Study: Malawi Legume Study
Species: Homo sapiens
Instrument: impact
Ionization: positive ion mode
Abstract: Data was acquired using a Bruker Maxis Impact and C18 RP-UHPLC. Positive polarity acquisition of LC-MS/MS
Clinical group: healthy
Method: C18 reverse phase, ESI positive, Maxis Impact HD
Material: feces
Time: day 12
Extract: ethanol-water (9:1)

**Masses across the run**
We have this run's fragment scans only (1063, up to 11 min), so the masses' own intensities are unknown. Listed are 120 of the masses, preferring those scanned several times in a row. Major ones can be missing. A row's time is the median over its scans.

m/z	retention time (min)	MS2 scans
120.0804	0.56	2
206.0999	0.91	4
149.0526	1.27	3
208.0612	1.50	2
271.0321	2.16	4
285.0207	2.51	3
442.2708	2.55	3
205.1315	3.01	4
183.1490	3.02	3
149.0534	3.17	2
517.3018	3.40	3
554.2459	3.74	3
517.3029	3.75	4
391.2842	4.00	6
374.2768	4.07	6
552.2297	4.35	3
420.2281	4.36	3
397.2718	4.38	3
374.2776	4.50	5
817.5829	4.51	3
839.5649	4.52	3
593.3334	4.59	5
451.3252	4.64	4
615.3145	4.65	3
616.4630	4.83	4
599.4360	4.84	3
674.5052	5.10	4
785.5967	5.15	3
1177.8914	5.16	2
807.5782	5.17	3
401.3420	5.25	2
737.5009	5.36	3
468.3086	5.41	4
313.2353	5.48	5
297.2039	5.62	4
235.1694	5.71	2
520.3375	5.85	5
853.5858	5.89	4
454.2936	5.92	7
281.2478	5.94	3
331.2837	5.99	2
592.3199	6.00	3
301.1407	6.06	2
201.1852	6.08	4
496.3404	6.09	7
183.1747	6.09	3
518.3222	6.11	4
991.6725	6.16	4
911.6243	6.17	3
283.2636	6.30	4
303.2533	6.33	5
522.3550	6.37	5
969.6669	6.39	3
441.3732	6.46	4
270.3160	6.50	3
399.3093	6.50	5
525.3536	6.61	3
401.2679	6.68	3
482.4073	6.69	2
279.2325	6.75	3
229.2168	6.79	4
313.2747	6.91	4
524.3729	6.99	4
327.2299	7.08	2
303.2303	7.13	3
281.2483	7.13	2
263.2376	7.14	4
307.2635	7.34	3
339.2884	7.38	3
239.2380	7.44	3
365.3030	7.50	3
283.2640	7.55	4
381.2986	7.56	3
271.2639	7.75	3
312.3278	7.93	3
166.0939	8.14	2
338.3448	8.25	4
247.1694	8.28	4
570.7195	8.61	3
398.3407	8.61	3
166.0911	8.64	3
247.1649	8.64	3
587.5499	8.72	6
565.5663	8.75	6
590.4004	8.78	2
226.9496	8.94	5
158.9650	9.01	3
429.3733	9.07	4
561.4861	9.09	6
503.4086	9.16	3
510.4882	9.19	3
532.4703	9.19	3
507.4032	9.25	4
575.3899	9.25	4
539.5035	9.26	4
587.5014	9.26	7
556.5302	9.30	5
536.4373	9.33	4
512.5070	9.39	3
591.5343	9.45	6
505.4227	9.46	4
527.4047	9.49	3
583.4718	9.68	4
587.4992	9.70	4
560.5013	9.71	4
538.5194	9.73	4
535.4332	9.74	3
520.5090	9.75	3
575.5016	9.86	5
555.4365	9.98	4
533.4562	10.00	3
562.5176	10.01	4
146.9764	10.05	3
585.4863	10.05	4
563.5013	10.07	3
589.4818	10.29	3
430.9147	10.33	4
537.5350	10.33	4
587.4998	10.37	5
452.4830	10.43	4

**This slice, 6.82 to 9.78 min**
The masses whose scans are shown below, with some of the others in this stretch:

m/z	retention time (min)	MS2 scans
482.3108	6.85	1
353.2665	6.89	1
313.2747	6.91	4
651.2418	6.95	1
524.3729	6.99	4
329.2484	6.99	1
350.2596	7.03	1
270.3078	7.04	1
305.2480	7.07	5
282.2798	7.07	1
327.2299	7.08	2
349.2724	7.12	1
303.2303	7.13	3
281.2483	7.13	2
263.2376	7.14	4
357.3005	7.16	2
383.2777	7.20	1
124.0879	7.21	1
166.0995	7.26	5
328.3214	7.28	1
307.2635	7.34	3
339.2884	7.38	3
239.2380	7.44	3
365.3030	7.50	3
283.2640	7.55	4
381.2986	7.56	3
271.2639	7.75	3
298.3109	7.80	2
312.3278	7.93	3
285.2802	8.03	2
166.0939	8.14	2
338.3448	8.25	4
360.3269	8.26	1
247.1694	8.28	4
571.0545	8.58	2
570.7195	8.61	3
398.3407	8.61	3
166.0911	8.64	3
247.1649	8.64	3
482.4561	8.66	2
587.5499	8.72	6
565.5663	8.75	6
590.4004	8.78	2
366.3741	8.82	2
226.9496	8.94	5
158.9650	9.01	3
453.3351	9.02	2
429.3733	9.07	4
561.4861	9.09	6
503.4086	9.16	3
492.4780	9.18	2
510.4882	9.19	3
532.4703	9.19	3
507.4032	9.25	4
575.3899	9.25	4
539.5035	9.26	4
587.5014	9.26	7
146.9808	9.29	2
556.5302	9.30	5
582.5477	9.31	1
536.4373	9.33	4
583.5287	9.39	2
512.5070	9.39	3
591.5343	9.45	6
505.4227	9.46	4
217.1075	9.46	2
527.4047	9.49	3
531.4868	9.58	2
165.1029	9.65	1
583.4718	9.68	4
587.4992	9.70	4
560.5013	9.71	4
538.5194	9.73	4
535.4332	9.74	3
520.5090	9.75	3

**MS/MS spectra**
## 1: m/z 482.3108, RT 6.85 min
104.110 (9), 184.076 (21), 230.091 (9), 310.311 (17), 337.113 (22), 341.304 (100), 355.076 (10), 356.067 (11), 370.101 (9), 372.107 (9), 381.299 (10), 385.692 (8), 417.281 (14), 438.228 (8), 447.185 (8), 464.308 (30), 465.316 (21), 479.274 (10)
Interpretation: Ion formula probably C26H44NO7+. The call may need more than this one scan.
Peak formulas, by exact mass: 381.299 = C23H41O4+ | 341.304 = C21H41O3+ | 310.311 = C20H40NO+ | 184.076 = C12H10NO+

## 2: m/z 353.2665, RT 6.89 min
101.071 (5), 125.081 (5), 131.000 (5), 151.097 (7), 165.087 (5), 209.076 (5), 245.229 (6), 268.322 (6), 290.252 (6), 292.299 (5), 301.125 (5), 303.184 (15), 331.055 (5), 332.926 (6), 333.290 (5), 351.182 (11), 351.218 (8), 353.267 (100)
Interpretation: Ion formula probably C21H37O4+. A better scan would help confirm this.

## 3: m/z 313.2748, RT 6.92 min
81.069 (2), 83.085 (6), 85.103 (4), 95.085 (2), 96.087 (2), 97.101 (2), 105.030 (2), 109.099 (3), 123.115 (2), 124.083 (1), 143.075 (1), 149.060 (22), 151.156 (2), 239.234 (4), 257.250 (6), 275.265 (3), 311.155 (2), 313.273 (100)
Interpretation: Ion formula probably C19H37O3+. A better scan would help confirm this.

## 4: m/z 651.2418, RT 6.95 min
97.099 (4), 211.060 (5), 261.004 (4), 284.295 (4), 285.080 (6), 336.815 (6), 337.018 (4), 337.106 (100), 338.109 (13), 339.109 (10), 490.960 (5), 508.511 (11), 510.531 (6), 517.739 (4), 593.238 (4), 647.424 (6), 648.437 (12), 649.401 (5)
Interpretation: Ion formula probably C33H40NaO12+.
Peak formulas, by exact mass: 339.109 = C16H19O8+ | 285.080 = C9H17O10+ | 211.060 = C10H11O5+

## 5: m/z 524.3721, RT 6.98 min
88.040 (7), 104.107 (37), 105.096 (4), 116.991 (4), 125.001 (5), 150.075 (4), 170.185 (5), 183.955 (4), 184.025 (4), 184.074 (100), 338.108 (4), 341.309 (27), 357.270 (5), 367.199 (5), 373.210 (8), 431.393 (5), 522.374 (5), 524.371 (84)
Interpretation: Level 3: LPC 18:0 | C26H54NO7P | [M+H]+.
Peak formulas, by exact mass: 524.371 = C26H55NO7P+ precursor | 150.075 = C5H12NO4+ | 104.107 = C5H14NO+ | 88.040 = C3H6NO2+

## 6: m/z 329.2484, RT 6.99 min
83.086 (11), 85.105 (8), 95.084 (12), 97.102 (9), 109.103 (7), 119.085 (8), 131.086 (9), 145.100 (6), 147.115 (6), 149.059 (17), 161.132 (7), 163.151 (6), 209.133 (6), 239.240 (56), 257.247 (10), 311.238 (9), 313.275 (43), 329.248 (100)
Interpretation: The ion is C22H33O2+. A better scan would help confirm this.

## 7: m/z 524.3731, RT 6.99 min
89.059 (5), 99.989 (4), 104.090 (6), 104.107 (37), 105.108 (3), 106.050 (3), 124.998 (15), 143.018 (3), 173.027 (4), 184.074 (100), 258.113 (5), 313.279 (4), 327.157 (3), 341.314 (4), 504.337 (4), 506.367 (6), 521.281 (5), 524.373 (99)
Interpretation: lysophosphatidylcholine; LPC 18:0; C26H54NO7P; [M+H]+.
Peak formulas, by exact mass: 524.373 = C26H55NO7P+ precursor | 184.074 = C5H15NO4P+ | 104.107 = C5H14NO+

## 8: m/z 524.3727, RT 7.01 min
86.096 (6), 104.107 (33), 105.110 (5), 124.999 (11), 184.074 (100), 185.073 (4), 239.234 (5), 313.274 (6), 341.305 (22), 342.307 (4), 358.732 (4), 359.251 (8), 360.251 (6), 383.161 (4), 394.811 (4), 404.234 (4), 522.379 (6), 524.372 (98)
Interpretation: Level 3: LPC 18:0 | C26H54NO7P | [M+H]+.
Peak formulas, by exact mass: 524.372 = C26H55NO7P+ precursor | 341.305 = C21H41O3+ | 313.274 = C19H37O3+ | 184.074 = C5H15NO4P+ | 124.999 = C2H6O4P+ | 104.107 = C5H14NO+ | 86.096 = C5H12N+

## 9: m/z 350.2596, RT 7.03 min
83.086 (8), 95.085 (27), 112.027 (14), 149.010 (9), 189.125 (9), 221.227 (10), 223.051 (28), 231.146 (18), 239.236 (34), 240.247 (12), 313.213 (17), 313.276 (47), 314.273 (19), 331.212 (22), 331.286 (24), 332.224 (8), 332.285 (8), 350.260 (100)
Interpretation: Fragments with one fitting formula: 95.085 C7H11+, 83.086 C6H11+. No formula scored well. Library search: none.

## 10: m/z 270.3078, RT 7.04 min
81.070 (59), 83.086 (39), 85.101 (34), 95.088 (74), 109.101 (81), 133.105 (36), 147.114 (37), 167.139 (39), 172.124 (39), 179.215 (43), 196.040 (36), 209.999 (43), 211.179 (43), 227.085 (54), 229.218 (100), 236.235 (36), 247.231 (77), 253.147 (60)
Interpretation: No formula scored well. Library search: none.

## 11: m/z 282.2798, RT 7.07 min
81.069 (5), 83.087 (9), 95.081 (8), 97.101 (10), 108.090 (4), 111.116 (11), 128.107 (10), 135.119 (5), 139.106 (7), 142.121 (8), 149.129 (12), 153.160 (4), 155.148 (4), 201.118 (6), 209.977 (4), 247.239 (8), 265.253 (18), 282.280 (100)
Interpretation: C18H36NO+; most likely C18H35NO as [M+H]+. No structure assigned.

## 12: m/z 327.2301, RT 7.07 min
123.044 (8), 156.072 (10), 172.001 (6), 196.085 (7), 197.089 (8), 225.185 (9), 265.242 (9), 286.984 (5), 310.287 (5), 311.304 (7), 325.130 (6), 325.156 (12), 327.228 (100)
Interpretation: Ion formula probably C20H32NaO2+. A better scan would help confirm this.

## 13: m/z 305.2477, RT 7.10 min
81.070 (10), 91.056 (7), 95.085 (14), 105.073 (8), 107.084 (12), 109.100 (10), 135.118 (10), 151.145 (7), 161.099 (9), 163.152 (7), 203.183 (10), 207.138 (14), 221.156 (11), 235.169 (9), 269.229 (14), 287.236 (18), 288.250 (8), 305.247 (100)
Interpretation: The ion is C20H33O2+.

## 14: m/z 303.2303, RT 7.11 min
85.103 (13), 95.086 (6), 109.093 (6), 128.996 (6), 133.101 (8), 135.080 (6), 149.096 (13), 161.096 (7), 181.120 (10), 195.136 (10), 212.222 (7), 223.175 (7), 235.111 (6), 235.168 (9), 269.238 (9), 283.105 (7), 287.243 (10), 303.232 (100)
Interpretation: Ion formula probably C20H31O2+. A better scan would help confirm this.

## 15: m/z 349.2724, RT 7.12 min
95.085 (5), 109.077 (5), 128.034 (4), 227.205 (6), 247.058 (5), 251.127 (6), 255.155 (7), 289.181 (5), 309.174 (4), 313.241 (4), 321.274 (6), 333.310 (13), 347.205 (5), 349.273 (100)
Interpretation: Ion formula probably C22H37O3+. A better scan would help confirm this.

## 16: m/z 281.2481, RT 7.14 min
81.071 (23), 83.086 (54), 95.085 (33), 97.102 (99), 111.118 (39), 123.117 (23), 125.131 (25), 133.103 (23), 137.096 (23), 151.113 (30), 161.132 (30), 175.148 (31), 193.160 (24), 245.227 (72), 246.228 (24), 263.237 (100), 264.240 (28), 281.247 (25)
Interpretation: C18H33O2+; most likely C18H32O2 as [M+H]+. No structure assigned. Class: Fatty Acyls.
Peak formulas, by exact mass: 281.247 = C18H33O2+ precursor | 263.237 = C18H31O+ loss of H2O | 245.227 = C18H29+ loss of 2 H2O | 193.160 = C13H21O+ loss of C5H12O | 151.113 = C10H15O+ | 137.096 = C9H13O+ | 133.103 = C10H13+ | 123.117 = C9H15+ | 111.118 = C8H15+ | 97.102 = C7H13+ | 95.085 = C7H11+ | 83.086 = C6H11+ | 81.071 = C6H9+

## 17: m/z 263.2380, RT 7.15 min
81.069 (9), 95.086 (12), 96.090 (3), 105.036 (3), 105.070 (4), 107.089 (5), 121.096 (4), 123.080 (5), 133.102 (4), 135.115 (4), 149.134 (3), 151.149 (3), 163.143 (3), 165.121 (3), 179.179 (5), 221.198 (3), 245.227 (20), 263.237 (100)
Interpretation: Comes out with scan 16, and the two masses fit one molecule, C18H32O2, as [M+H]+ there and [M+H-H2O]+ here. The ion is then C18H31O+.
Peak formulas, by exact mass: 263.237 = C18H31O+ precursor | 245.227 = C18H29+ loss of H2O | 179.179 = C13H23+ loss of C5H8O | 151.149 = C11H19+ | 133.102 = C10H13+ | 123.080 = C8H11O+ | 105.070 = C8H9+ | 95.086 = C7H11+ | 81.069 = C6H9+

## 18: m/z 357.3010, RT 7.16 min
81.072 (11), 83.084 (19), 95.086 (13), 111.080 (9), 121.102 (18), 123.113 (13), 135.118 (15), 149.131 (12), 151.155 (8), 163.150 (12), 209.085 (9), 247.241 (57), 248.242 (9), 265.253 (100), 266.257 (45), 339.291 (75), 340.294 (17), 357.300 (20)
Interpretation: C21H41O4+; most likely C21H40O4 as [M+H]+. No structure assigned. A better scan would help confirm this.
Peak formulas, by exact mass: 357.300 = C21H41O4+ precursor | 339.291 = C21H39O3+ loss of H2O | 265.253 = C18H33O+ loss of C3H8O3 | 247.241 = C18H31+ | 135.118 = C10H15+ | 121.102 = C9H13+ | 111.080 = C7H11O+ | 95.086 = C7H11+

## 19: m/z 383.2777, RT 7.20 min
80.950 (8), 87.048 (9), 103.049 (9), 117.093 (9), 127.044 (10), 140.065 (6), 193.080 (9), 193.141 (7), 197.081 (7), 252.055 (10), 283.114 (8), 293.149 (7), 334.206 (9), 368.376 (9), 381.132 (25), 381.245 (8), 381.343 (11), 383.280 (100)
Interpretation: Ion formula probably C22H39O5+. A better scan would help confirm this.

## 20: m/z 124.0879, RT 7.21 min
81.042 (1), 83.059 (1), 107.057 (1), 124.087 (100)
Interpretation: Ion formula probably C6H10N3+. A better scan would help confirm this.

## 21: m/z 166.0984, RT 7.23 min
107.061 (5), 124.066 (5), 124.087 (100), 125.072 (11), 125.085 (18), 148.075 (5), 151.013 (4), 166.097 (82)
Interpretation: C8H12N3O+; most likely C8H11N3O as [M+H]+. No structure assigned. Class: Organonitrogen compounds.
Peak formulas, by exact mass: 166.097 = C8H12N3O+ precursor | 125.072 = C6H9N2O+ loss of C2H3N | 124.087 = C6H10N3+ loss of C2H2O | 107.061 = C6H7N2+ loss of C2H5NO
Structure candidates for C8H11N3O [M+H]+, most likely first: N-(2,5-dimethylpyrimidin-4-yl)acetamide, CC(=O)Nc1nc(C)ncc1C (in silico) (8%) | N-(2,6-dimethylpyrimidin-4-yl)acetamide, CC(=O)Nc1cc(C)nc(C)n1 (in silico) (6%) | N-(4,6-dimethylpyrimidin-2-yl)acetamide, CC(=O)Nc1nc(C)cc(C)n1 (6%) | other (80%)

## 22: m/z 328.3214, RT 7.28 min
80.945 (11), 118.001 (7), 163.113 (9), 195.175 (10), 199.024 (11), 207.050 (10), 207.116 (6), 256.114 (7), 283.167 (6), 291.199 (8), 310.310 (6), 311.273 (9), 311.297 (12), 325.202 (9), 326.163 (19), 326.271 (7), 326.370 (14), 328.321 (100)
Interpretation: The ion is C20H42NO2+.

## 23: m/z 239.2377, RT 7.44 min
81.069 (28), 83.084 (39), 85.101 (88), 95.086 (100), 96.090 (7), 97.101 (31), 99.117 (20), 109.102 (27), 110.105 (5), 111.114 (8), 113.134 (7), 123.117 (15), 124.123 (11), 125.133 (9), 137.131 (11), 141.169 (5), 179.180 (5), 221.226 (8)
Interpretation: The ion is C16H31O+. Class: Fatty Acyls.
Peak formulas, by exact mass: 221.226 = C16H29+ loss of H2O | 179.180 = C13H23+ loss of C3H8O | 125.133 = C9H17+ | 123.117 = C9H15+ | 109.102 = C8H13+ | 99.117 = C7H15+ | 97.101 = C7H13+ | 95.086 = C7H11+ | 85.101 = C6H13+ | 81.069 = C6H9+

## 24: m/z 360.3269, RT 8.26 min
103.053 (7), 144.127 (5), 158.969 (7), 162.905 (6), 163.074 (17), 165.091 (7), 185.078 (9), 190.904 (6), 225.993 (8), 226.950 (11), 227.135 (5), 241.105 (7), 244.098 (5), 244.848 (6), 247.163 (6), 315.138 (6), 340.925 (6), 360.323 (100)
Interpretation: Ion formula probably C22H43NNaO+. Another ion of the same compound would help confirm this.

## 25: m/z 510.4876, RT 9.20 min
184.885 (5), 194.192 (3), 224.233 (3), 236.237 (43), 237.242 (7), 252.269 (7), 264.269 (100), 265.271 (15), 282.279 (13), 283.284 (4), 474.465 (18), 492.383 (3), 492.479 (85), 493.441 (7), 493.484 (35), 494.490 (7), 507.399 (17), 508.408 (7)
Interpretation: ceramide; Cer 32:1;O2; C32H63NO3; [M+H]+.
Peak formulas, by exact mass: 492.479 = C32H62NO2+ loss of H2O | 474.465 = C32H60NO+ loss of 2 H2O | 282.279 = C18H36NO+ | 264.269 = C18H34N+ | 252.269 = C17H34N+ | 236.237 = C16H30N+

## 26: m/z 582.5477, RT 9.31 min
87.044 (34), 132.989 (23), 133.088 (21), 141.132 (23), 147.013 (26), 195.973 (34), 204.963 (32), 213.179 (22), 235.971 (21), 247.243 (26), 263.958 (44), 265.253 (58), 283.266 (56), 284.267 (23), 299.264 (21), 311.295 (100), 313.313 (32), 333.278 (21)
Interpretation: Ion formula probably C36H72NO4+.

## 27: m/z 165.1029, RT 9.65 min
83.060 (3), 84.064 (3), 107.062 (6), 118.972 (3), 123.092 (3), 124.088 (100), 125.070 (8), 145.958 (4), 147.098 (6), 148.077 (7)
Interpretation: Level 4: C9H12N2O | [M+H]+.
Peak formulas, by exact mass: 148.077 = C9H10NO+ loss of NH3 | 125.070 = C6H9N2O+ loss of C3H4

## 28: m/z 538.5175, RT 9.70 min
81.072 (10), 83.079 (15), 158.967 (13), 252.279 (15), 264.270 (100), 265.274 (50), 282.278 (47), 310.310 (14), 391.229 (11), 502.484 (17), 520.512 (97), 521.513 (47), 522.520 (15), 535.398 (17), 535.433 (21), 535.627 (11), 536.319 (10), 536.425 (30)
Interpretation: [M+H]+ of Cer 18:1;O2/16:0, C34H67NO3 (rule-based lipid annotation).
Peak formulas, by exact mass: 520.512 = C34H66NO2+ loss of H2O | 310.310 = C20H40NO+ | 282.278 = C18H36NO+ | 264.270 = C18H34N+

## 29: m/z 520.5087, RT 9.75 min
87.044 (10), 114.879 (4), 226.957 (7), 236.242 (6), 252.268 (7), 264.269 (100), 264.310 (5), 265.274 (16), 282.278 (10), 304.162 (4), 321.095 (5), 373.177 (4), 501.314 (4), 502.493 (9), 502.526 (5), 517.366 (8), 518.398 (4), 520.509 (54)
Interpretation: Appears at about the same time as scan 28, and the two masses fit one molecule, C34H67NO3, as [M+H]+ there and [M+H-H2O]+ here. The ion is then C34H66NO2+.
Peak formulas, by exact mass: 520.509 = C34H66NO2+ precursor | 282.278 = C18H36NO+ | 264.269 = C18H34N+ | 252.268 = C17H34N+ | 87.044 = C4H7O2+

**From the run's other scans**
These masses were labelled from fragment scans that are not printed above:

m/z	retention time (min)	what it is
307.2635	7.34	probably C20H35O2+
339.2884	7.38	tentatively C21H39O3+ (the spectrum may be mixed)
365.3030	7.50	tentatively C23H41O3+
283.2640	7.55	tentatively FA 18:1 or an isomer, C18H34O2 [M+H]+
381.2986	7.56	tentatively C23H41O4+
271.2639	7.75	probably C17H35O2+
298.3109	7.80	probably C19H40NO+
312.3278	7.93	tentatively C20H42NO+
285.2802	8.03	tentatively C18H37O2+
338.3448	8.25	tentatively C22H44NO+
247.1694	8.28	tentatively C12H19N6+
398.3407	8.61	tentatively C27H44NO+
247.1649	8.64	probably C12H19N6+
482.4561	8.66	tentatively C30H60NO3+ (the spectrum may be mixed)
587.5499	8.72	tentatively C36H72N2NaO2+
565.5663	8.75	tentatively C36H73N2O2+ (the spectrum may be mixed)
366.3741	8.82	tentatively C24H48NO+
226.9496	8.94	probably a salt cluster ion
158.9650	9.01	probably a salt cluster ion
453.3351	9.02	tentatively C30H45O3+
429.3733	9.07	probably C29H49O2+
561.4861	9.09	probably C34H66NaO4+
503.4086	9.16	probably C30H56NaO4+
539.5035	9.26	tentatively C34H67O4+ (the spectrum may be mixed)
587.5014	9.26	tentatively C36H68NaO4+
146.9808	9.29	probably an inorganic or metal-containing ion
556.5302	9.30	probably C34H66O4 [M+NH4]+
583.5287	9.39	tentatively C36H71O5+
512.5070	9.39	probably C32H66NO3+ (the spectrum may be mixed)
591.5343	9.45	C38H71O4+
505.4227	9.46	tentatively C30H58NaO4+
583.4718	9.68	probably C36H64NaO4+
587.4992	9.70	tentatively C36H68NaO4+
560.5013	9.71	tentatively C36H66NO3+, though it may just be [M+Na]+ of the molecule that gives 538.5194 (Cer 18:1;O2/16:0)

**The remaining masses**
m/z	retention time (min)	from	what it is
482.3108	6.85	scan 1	tentatively C26H44NO7+
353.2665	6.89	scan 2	tentatively C21H37O4+
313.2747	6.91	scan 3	tentatively C19H37O3+
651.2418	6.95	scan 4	tentatively C33H40NaO12+
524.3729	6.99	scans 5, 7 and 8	LPC 18:0, C26H54NO7P [M+H]+
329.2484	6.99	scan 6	probably C22H33O2+
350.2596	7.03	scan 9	unlabelled
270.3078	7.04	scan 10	unlabelled
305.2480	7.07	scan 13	probably C20H33O2+
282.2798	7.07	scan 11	probably C18H35NO [M+H]+
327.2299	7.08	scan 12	tentatively C20H32NaO2+
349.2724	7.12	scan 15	tentatively C22H37O3+
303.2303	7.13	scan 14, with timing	tentatively C20H31O2+, though it may just be [M+Na]+ of the molecule that gives 281.2483 (C18H32O2)
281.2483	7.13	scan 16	probably C18H32O2 [M+H]+
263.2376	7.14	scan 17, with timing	probably [M+H-H2O]+ of the molecule that gives 281.2483 (C18H32O2)
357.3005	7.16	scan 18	probably C21H40O4 [M+H]+
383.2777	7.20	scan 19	tentatively C22H39O5+
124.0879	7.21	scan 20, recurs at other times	tentatively C6H10N3+ (perhaps background, or a peak's tail)
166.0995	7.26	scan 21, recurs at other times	probably C8H11N3O [M+H]+ (perhaps background, or a peak's tail)
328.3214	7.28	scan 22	probably C20H42NO2+
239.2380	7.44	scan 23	C16H31O+
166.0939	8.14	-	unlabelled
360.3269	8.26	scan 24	tentatively C22H43NNaO+
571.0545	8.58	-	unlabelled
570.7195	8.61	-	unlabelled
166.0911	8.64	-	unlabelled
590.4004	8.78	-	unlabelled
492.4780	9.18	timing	probably [M+H-H2O]+ of the molecule that gives 510.4882 (Cer 32:1;O2)
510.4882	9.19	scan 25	Cer 32:1;O2, C32H63NO3 [M+H]+
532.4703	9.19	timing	probably [M+Na]+ of the molecule that gives 510.4882 (Cer 32:1;O2)
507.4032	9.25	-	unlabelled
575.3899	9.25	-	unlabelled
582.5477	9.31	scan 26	tentatively C36H72NO4+
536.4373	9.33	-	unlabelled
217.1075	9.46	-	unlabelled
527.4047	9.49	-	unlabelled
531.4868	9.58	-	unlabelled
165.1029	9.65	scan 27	probably C9H12N2O [M+H]+
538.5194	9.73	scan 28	Cer 18:1;O2/16:0, C34H67NO3 [M+H]+
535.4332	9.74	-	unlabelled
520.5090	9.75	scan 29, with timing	probably [M+H-H2O]+ of the molecule that gives 538.5194 (Cer 18:1;O2/16:0)

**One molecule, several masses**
- At 7.13 min, 2 masses probably come from one molecule, C18H32O2: 281.2483 [M+H]+ and 263.2376 [M+H-H2O]+.
- At 9.19 min, 3 masses probably come from one molecule, Cer 32:1;O2 (C32H63NO3): 510.4882 [M+H]+, 532.4703 [M+Na]+ and 492.4780 [M+H-H2O]+.
- At 9.73 min, 2 masses probably come from one molecule, Cer 18:1;O2/16:0 (C34H67NO3): 538.5194 [M+H]+ and 520.5090 [M+H-H2O]+.